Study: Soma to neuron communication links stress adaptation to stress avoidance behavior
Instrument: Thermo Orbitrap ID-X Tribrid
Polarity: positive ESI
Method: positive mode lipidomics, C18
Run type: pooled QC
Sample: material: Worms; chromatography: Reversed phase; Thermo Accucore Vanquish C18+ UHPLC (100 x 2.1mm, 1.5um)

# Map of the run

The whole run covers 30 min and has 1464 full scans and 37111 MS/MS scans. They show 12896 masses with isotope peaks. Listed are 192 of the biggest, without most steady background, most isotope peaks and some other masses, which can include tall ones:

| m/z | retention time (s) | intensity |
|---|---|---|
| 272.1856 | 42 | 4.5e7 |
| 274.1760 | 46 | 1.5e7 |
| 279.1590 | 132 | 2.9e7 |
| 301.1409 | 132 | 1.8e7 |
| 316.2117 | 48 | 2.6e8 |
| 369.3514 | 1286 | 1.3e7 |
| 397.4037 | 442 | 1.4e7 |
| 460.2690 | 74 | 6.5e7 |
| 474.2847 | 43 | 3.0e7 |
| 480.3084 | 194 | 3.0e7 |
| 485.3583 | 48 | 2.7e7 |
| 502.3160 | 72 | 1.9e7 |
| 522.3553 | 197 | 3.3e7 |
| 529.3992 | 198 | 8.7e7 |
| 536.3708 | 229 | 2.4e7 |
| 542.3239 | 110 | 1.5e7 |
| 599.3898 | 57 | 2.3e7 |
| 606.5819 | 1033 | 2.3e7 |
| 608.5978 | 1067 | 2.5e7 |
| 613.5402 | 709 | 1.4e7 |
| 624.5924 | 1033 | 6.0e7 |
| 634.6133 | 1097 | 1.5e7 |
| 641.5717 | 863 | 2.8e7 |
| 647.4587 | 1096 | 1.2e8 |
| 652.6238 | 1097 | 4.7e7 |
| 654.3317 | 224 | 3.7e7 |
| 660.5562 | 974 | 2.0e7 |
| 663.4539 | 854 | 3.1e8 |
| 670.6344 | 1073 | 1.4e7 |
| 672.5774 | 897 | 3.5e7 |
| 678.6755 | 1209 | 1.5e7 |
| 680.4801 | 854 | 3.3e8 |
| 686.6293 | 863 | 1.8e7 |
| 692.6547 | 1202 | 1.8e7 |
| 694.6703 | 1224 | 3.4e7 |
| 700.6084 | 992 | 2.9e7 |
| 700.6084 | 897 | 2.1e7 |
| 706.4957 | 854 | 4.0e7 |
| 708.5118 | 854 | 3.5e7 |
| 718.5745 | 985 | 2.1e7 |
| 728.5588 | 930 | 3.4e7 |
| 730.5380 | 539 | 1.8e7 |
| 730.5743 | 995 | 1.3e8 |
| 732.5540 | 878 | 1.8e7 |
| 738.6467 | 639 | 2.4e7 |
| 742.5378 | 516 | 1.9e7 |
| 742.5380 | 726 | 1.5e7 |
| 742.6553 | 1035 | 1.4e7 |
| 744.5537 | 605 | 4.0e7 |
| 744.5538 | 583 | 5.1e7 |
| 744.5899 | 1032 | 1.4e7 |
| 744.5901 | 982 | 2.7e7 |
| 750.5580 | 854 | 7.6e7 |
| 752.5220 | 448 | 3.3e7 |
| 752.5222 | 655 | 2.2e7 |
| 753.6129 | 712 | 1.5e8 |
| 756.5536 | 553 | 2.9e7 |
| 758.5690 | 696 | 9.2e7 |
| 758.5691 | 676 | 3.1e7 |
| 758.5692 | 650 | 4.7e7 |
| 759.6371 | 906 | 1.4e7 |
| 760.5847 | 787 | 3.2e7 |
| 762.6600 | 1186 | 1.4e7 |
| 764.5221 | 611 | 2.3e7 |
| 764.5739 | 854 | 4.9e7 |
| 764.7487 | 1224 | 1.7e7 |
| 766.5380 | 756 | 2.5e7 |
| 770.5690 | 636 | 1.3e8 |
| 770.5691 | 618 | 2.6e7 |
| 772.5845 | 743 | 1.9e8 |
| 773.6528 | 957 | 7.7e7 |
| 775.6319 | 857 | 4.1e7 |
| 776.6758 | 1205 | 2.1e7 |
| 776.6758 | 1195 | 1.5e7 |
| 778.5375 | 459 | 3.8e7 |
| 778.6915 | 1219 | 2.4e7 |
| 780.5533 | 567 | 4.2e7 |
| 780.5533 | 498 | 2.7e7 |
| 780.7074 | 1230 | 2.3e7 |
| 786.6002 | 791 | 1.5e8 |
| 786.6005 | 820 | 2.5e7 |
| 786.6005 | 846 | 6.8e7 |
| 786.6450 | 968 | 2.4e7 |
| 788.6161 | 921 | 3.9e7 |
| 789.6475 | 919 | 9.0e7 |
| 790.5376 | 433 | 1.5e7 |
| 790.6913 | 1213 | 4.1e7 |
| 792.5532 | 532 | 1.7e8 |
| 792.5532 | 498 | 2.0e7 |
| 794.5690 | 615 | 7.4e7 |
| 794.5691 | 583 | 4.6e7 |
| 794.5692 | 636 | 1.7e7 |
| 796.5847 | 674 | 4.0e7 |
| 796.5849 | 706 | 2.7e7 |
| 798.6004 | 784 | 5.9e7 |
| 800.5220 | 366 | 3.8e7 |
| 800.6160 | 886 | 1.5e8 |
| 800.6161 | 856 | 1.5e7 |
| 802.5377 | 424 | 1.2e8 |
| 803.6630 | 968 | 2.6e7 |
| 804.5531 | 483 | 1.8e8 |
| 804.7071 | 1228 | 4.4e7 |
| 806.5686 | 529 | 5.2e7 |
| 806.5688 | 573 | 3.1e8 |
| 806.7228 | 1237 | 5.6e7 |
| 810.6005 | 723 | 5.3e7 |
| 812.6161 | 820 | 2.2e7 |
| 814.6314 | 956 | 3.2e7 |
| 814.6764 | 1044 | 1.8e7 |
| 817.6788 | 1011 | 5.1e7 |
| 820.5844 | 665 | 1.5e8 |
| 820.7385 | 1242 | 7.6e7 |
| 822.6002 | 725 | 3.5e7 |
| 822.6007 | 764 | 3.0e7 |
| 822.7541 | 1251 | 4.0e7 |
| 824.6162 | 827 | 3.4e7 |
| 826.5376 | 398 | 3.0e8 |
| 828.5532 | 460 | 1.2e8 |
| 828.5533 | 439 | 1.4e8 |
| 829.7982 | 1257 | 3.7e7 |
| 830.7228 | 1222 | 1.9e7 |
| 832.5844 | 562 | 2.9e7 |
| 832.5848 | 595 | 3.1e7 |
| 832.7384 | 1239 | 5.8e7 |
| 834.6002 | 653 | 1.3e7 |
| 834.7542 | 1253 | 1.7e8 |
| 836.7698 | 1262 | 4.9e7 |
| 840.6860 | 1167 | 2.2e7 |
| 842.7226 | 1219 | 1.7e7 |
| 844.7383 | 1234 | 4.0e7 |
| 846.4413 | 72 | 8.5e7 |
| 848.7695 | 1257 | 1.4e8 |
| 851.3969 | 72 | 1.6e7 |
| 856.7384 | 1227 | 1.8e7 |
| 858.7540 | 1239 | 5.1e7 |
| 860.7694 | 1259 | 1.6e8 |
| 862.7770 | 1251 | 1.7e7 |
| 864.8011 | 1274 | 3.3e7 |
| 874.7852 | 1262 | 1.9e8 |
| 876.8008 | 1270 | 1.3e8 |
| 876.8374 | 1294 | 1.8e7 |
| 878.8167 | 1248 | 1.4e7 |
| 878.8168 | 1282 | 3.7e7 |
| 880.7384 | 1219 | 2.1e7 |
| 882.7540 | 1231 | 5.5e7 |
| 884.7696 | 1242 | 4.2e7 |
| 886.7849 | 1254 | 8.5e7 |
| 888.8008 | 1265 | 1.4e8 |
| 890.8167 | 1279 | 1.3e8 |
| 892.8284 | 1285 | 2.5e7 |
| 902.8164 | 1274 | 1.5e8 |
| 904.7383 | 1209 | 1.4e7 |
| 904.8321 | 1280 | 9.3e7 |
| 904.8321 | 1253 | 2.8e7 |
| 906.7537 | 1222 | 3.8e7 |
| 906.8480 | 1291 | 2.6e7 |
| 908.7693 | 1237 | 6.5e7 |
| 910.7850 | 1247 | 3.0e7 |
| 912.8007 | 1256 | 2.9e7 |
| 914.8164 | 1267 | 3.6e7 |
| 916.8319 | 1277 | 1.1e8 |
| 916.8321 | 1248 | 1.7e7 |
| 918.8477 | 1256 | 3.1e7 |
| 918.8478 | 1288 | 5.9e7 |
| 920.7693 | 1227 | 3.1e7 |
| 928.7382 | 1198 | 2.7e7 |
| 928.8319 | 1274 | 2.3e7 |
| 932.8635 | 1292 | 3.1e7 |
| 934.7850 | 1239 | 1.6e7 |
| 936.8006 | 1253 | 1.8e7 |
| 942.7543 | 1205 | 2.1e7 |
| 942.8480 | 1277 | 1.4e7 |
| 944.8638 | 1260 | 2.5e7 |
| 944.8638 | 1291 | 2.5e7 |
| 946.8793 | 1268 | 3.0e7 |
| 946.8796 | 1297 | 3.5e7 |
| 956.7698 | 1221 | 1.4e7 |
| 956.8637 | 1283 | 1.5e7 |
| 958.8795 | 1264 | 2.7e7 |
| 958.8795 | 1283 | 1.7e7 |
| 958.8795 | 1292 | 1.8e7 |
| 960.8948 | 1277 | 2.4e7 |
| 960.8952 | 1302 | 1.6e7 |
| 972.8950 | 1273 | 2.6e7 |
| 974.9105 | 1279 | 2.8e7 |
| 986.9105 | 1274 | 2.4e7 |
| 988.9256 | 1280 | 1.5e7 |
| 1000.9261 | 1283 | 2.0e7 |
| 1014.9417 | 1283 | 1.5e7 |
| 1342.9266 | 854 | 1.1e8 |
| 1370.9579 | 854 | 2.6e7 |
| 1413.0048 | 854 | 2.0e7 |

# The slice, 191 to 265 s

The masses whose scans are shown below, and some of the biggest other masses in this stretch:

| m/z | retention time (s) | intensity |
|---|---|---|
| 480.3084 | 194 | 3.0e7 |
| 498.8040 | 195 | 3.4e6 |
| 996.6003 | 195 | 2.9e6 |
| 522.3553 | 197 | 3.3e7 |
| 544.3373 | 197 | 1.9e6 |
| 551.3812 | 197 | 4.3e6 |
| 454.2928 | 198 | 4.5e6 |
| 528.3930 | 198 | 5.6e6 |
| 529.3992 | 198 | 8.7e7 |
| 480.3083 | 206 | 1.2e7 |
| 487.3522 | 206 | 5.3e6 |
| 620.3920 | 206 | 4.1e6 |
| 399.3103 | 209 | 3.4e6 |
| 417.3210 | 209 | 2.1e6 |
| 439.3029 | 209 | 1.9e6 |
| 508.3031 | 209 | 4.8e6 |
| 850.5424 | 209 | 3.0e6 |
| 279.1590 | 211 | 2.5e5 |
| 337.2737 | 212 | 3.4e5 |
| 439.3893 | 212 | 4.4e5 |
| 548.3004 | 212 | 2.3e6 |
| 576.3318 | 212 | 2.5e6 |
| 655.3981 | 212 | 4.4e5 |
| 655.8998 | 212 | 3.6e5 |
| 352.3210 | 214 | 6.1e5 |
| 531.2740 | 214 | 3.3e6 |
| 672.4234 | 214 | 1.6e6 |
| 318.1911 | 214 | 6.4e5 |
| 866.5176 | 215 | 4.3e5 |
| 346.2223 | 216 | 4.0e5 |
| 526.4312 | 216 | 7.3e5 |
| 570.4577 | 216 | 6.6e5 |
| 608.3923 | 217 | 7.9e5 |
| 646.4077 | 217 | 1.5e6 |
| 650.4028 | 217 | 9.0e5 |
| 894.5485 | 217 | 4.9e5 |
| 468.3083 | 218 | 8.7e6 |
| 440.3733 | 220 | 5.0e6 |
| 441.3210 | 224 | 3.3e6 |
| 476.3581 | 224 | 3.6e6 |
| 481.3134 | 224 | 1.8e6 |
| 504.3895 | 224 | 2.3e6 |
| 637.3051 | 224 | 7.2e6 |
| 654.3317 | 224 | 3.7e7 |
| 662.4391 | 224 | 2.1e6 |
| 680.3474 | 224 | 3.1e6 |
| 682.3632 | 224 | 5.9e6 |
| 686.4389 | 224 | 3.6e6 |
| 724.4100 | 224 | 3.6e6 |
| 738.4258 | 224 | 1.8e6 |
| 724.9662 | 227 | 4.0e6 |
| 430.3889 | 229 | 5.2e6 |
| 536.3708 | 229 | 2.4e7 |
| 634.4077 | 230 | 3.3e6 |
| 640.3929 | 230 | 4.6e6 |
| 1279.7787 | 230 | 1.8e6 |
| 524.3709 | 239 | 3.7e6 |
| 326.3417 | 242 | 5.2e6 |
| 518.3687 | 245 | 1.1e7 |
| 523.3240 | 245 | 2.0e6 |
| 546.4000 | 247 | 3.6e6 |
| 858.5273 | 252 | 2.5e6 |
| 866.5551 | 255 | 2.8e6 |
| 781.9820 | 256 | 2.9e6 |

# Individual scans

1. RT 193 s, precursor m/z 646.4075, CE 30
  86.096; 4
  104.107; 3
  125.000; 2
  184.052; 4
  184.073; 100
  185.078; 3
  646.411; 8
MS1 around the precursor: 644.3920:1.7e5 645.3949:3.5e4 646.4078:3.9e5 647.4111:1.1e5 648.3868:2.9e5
Tentative composition C33H61NO9P+.
Peak assignments: m/z 184.073 C5H15NO4P+ | m/z 646.411 C33H61NO9P+ (precursor)

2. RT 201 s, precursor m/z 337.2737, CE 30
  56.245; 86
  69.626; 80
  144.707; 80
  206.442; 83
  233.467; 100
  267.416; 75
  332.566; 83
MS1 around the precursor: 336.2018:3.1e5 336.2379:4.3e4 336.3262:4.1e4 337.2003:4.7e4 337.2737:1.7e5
Tentative composition C21H37O3+. A better scan would help confirm this. Some main peaks are unassigned, so the spectrum may be mixed.

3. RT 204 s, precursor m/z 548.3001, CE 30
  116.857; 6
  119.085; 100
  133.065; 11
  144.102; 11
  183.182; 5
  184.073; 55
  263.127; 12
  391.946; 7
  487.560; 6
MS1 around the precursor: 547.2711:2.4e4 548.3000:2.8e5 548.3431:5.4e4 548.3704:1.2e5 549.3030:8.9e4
Tentative formulas, best first: C33H42NO6+ 0.63. Assuming C33H42NO6+: fragments: 263.127 C15H19O4+, 144.102 C7H14NO2+, 133.065 C9H9O+, 119.085 C9H11+.

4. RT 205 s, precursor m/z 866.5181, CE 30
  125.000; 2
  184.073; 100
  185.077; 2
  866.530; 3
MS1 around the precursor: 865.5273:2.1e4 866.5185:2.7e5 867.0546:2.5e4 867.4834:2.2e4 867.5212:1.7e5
Tentative composition C46H77NO12P+. Confidence 0.62.
Chance of each structure for C46H76NO12P [M+H]+: CCC=CCC(O)C=CC=CC=CC=CC(O)C(O)CCCC(=O)OCC(COP(=O)([O-])OCC[N+](C)(C)C)OC(=O)CCCCCCCCc1oc(CCC)c(C)c1C, p=0.22 | CCC=CCC(O)C=CC=CC=CC=CC(O)C(O)CCCC(=O)OC(COC(=O)CCCCCCCCc1oc(CCC)c(C)c1C)COP(=O)([O-])OCC[N+](C)(C)C, p=0.20 | not listed, p=0.58
Peak assignments: m/z 184.073 C5H15NO4P+

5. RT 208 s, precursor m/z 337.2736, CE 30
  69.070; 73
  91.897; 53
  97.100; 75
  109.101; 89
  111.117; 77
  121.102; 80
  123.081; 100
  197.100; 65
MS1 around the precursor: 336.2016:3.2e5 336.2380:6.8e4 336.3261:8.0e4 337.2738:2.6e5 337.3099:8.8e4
Ion formula C21H37O3+; adduct and structure open. May be an in-source fragment. Confidence 0.98.
Peak assignments: m/z 69.070 C5H9+ | m/z 97.100 C7H13+ | m/z 109.101 C8H13+ | m/z 111.117 C8H15+ | m/z 121.102 C9H13+ | m/z 123.081 C8H11O+

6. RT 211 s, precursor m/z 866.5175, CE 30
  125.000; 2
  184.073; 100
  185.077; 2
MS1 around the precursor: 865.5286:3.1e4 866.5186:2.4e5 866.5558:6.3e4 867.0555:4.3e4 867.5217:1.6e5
Tentative composition C46H77NO12P+. Confidence 0.62.
Chance of each structure for C46H76NO12P [M+H]+: CCC=CCC(O)C=CC=CC=CC=CC(O)C(O)CCCC(=O)OCC(COP(=O)([O-])OCC[N+](C)(C)C)OC(=O)CCCCCCCCc1oc(CCC)c(C)c1C, p=0.22 | CCC=CCC(O)C=CC=CC=CC=CC(O)C(O)CCCC(=O)OC(COC(=O)CCCCCCCCc1oc(CCC)c(C)c1C)COP(=O)([O-])OCC[N+](C)(C)C, p=0.20 | not listed, p=0.58
Peak assignments: m/z 184.073 C5H15NO4P+

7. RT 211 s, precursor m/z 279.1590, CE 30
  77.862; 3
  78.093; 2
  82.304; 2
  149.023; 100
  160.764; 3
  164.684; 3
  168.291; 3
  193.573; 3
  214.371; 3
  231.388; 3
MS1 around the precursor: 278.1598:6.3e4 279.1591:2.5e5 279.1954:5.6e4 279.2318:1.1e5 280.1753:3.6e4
Ion formula C16H23O4+; adduct and structure open. Confidence 0.98. Class: Benzene and substituted derivatives. A better scan would help confirm this.
Chance of each structure for C16H22O4 [M+H]+: Dibutyl phthalate, CCCCOC(=O)c1ccccc1C(=O)OCCCC, p=0.29 | Diisobutyl phthalate, CC(C)COC(=O)c1ccccc1C(=O)OCC(C)C, p=0.07 | Octyl hydrogen phthalate, CCCCCCCCOC(=O)c1ccccc1C(=O)O, p=0.05 | MEHP, CCCCC(CC)COC(=O)c1ccccc1C(=O)O, p=0.03 | not listed, p=0.56
Peak assignments: m/z 149.023 C8H5O3+

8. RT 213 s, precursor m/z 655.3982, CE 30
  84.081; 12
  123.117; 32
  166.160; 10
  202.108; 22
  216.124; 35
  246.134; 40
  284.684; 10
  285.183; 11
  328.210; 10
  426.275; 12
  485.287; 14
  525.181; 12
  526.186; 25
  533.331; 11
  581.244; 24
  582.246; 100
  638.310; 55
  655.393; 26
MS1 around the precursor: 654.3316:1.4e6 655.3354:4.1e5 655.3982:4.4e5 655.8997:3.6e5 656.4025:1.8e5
Low-mass fragments fit 123.117 C9H15+, 84.081 C5H10N+. The spectrum may be mixed.

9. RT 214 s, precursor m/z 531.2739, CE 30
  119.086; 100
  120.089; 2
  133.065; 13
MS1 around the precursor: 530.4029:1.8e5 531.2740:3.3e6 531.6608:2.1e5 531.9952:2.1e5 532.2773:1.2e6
Tentative formulas, best first: C33H39O6+ 0.84. If right, neutral C33H38O6, [M+H]+. Assuming C33H39O6+: fragments: 133.065 C9H9O+, 119.086 C9H11+.

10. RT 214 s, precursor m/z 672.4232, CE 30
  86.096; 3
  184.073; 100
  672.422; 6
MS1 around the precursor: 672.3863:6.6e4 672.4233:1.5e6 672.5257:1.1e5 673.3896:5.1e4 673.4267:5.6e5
Likely formula C35H62NO9P ([M+H]+, ion C35H63NO9P+). Confidence 0.85. Class: Glycerophospholipids.
Peak assignments: m/z 184.073 C5H15NO4P+ | m/z 672.422 C35H63NO9P+ (precursor)

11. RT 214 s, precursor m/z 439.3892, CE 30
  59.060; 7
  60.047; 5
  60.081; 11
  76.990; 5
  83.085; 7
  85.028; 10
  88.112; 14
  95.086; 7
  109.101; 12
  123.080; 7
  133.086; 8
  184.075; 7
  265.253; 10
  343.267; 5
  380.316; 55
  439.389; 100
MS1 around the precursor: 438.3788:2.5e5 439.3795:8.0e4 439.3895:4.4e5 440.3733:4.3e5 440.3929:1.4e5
Ion formula C26H51N2O3+; adduct and structure open. Confidence 0.95.
Peak assignments: m/z 59.060 C2H7N2+ | m/z 60.081 C3H10N+ | m/z 83.085 C6H11+ | m/z 85.028 C4H5O2+ | m/z 88.112 C5H14N+ | m/z 95.086 C7H11+ | m/z 109.101 C8H13+ | m/z 123.080 C8H11O+ | m/z 380.316 C23H42NO3+ (loss of C3H9N) | m/z 439.389 C26H51N2O3+ (precursor)

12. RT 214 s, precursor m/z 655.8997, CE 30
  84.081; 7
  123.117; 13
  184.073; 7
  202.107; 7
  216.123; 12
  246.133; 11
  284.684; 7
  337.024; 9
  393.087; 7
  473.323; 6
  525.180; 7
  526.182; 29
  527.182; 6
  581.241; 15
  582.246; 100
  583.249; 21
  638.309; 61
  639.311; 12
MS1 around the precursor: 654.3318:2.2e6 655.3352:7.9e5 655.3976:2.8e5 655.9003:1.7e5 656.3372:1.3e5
Low-mass fragments fit 123.117 C9H15+, 84.081 C5H10N+. The spectrum may be mixed.

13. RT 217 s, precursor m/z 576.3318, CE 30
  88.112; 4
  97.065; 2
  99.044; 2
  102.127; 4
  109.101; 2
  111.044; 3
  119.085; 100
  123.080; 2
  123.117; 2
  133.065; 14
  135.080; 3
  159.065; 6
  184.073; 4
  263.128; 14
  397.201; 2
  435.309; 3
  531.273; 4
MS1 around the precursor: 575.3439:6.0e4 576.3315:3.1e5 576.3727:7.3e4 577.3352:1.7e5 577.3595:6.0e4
Low-mass fragments fit 159.065 C7H11O4+, 119.085 C9H11+.

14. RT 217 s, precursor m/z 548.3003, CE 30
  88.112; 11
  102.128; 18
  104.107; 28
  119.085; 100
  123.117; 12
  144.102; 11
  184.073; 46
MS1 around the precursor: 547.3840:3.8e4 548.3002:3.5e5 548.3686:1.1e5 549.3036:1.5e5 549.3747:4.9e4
Tentative formulas, best first: C33H42NO6+ 0.86. Assuming C33H42NO6+: fragments: 144.102 C7H14NO2+, 123.117 C9H15+, 119.085 C9H11+, 104.107 C5H14NO+, 102.128 C6H16N+, 88.112 C5H14N+.

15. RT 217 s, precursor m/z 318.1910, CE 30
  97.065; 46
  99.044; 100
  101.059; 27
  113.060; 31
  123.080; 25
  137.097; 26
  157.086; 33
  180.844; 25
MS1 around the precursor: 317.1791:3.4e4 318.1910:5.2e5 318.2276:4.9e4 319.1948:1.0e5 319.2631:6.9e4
Tentative composition C15H28NO6+. Confidence 0.87.
Peak assignments: m/z 97.065 C6H9O+ | m/z 99.044 C5H7O2+ | m/z 101.059 C5H9O2+ | m/z 113.060 C6H9O2+ | m/z 123.080 C8H11O+ | m/z 157.086 C8H13O3+

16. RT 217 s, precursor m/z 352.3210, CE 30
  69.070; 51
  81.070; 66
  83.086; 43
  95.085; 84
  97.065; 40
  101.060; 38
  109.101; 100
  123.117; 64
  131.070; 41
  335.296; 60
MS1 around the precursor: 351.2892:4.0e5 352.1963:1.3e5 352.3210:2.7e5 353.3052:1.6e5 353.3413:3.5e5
Ion formula C22H42NO2+; adduct and structure open. Confidence 0.99.
Chance of each structure for C22H38O2 [M+NH4]+: CCOC(=O)CC(C)CCC1=C(C)CCC2C(C)(C)CCCC12C, p=0.24 | not listed, p=0.76
Peak assignments: m/z 69.070 C5H9+ | m/z 81.070 C6H9+ | m/z 83.086 C6H11+ | m/z 95.085 C7H11+ | m/z 97.065 C6H9O+ | m/z 101.060 C5H9O2+ | m/z 109.101 C8H13+ | m/z 123.117 C9H15+

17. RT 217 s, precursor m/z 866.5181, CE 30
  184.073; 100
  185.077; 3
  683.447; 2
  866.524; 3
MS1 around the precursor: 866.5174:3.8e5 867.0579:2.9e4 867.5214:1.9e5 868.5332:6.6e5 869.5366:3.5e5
Tentative composition C46H77NO12P+. Confidence 0.62.
Chance of each structure for C46H76NO12P [M+H]+: CCC=CCC(O)C=CC=CC=CC=CC(O)C(O)CCCC(=O)OCC(COP(=O)([O-])OCC[N+](C)(C)C)OC(=O)CCCCCCCCc1oc(CCC)c(C)c1C, p=0.22 | CCC=CCC(O)C=CC=CC=CC=CC(O)C(O)CCCC(=O)OC(COC(=O)CCCCCCCCc1oc(CCC)c(C)c1C)COP(=O)([O-])OCC[N+](C)(C)C, p=0.20 | not listed, p=0.58
Peak assignments: m/z 184.073 C5H15NO4P+ | m/z 866.524 C46H77NO12P+ (precursor)

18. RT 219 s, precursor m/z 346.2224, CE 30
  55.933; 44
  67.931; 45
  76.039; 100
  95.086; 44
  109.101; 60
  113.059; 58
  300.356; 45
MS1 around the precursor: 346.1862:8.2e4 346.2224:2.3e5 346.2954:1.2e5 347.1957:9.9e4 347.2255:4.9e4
Tentative composition C17H32NO6+. Confidence 0.81. The spectrum may be mixed.
Peak assignments: m/z 76.039 C2H6NO2+ | m/z 95.086 C7H11+ | m/z 109.101 C8H13+ | m/z 113.059 C6H9O2+

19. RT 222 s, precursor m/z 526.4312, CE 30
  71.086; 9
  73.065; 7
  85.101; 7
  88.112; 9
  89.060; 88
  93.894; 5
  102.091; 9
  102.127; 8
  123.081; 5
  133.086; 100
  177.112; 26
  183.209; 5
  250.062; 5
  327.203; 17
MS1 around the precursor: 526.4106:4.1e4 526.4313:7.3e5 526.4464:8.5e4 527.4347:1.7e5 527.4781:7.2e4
Likely formula C27H56O8 ([M+NH4]+, ion C27H60NO8+). Confidence 0.95. Class: Organooxygen compounds.
Chance of each structure for C27H56O8 [M+NH4]+: CCCCCCCCCCCCCOCCOCCOCCOCCOCCOCCOCCO, p=0.19 | CCCCCCCCCCCC(C)OCCOCCOCCOCCOCCOCCOCCO (in silico), p=0.10 | not listed, p=0.71
Peak assignments: m/z 71.086 C5H11+ | m/z 73.065 C4H9O+ | m/z 85.101 C6H13+ | m/z 123.081 C8H11O+

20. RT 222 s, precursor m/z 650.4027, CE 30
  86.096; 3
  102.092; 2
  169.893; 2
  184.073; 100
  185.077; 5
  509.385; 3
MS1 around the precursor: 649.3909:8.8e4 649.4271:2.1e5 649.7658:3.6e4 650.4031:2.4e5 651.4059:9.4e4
Lipid PC 24:2;O2 (C32H61NO10P, [M]+); chains and positions are not fixed. Confidence 0.90.
Peak assignments: m/z 184.073 C5H15NO4P+

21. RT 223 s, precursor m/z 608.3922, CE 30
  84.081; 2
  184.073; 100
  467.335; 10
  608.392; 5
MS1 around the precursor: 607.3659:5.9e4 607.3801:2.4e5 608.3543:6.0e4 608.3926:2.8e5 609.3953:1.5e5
Tentative composition C30H59NO9P+. Confidence 0.72. Class: Glycerophospholipids.
Peak assignments: m/z 184.073 C5H15NO4P+ | m/z 467.335 C27H47O6+ | m/z 608.392 C30H59NO9P+ (precursor)

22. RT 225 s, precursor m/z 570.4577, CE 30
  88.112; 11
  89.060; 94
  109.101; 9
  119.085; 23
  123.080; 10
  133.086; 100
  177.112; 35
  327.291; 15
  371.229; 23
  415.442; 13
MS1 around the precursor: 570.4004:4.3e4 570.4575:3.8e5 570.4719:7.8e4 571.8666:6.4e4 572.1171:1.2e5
Likely formula C29H60O9 ([M+NH4]+, ion C29H64NO9+). Confidence 0.92. Class: Organooxygen compounds.
Chance of each structure for C29H60O9 [M+NH4]+: CCCCCCCCCCCC(C)OCCOCCOCCOCCOCCOCCOCCOCCO, p=0.26 | CCCCCCCCCCCCCOCCOCCOCCOCCOCCOCCOCCOCCO, p=0.14 | CCCCCCCCCCC(CC)OCCOCCOCCOCCOCCOCCOCCOCCO (in silico), p=0.04 | CCCCCCC(CCCCCC)OCCOCCOCCOCCOCCOCCOCCOCCO (in silico), p=0.03 | not listed, p=0.53
Peak assignments: m/z 89.060 C4H9O2+ | m/z 109.101 C8H13+ | m/z 119.085 C9H11+ | m/z 123.080 C8H11O+ | m/z 133.086 C6H13O3+ | m/z 177.112 C8H17O4+

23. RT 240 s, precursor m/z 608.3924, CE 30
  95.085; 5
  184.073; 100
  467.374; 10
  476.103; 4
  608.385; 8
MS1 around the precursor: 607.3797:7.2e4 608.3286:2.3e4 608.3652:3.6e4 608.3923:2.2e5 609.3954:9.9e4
Ion formula C30H59NO9P+; adduct and structure open. Confidence 0.95. Class: Glycerophospholipids.
Peak assignments: m/z 95.085 C7H11+ | m/z 184.073 C5H15NO4P+ | m/z 608.385 C30H59NO9P+ (precursor)

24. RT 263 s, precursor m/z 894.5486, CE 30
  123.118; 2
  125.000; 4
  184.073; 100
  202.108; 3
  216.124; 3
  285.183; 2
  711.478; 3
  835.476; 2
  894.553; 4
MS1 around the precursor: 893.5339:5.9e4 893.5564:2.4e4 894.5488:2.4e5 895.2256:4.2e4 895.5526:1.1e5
Likely formula C48H80NO12P ([M+H]+, ion C48H81NO12P+). A better scan would help confirm this. Confidence 0.70.
Peak assignments: m/z 184.073 C5H15NO4P+ | m/z 894.553 C48H81NO12P+ (precursor)

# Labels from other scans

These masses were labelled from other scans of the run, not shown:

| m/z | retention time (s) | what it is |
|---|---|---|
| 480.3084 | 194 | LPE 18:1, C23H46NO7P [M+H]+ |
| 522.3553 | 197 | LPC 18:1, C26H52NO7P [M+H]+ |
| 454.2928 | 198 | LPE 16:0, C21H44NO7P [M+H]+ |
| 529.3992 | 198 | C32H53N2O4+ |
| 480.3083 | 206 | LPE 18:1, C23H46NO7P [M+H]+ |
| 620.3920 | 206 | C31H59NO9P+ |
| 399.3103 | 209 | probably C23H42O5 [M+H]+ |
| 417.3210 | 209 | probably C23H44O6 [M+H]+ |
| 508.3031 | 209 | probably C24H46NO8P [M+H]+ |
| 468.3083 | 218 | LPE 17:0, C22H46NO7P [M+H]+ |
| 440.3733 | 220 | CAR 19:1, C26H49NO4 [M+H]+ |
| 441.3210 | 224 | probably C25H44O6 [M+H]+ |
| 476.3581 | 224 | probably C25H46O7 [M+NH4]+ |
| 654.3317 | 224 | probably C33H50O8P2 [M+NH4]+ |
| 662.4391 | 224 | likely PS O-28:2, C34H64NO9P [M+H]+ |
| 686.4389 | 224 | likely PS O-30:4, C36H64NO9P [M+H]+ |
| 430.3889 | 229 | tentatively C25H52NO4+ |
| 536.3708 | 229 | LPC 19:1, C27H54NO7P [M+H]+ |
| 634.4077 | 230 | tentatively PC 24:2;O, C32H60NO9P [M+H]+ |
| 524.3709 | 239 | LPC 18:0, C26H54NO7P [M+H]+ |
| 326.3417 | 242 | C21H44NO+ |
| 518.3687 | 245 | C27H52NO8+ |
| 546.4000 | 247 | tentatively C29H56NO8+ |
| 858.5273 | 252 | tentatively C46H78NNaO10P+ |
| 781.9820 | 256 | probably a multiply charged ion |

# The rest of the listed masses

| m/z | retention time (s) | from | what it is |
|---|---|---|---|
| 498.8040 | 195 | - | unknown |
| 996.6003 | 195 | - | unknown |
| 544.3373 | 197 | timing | probably [M+Na]+ of the molecule that gives 522.3553 (LPC 18:1) |
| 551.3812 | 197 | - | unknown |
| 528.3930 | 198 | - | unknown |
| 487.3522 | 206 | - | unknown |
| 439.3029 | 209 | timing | probably [M+Na]+ of the molecule that gives 417.3210 (C23H44O6) |
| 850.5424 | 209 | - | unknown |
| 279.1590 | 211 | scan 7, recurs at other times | probably C16H23O4+ (perhaps background, or a peak's tail) |
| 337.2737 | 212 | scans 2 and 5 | tentatively C21H37O3+ (the spectrum may be mixed) |
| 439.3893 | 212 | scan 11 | C26H51N2O3+ |
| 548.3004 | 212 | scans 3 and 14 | unknown |
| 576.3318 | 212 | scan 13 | unknown |
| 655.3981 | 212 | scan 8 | unknown |
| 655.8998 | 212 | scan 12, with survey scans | probably an isotope peak of 655.3981 |
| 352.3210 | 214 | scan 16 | C22H42NO2+ |
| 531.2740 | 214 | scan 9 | unknown |
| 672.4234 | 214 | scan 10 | probably C35H62NO9P [M+H]+ |
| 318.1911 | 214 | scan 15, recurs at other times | tentatively C15H28NO6+ (perhaps background, or a peak's tail) |
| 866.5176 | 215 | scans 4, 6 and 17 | tentatively C46H77NO12P+ |
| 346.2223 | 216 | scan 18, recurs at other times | tentatively C17H32NO6+ (the spectrum may be mixed) (perhaps background, or a peak's tail) |
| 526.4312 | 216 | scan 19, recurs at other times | probably C27H56O8 [M+NH4]+ (perhaps background, or a peak's tail) |
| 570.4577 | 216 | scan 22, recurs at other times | probably C29H60O9 [M+NH4]+ (perhaps background, or a peak's tail) |
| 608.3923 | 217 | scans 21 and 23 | tentatively C30H59NO9P+ |
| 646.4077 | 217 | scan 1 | tentatively C33H61NO9P+ |
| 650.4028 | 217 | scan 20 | PC 24:2;O2, C32H61NO10P [M]+ |
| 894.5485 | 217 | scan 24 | probably C48H80NO12P [M+H]+ |
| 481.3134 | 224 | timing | probably [M+Na]+ of the molecule that gives 476.3581 (C25H46O7) |
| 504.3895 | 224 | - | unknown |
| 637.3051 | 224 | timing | probably [M+H]+ of the molecule that gives 654.3317 (C33H50O8P2) |
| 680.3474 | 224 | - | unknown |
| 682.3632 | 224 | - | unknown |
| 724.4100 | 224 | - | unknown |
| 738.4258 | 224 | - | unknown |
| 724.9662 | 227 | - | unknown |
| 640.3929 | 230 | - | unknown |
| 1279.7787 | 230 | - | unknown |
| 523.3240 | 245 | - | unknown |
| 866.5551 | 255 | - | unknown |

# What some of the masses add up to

- At 197 s, 2 masses probably come from one molecule, LPC 18:1 (C26H52NO7P): 522.3553 [M+H]+ and 544.3373 [M+Na]+.
- At 209 s, 2 masses probably come from one molecule, C23H44O6: 417.3210 [M+H]+ and 439.3029 [M+Na]+.
- At 224 s, 2 masses probably come from one molecule, C33H50O8P2: 654.3317 [M+NH4]+ and 637.3051 [M+H]+.
- At 224 s, 2 masses probably come from one molecule, C25H46O7: 476.3581 [M+NH4]+ and 481.3134 [M+Na]+.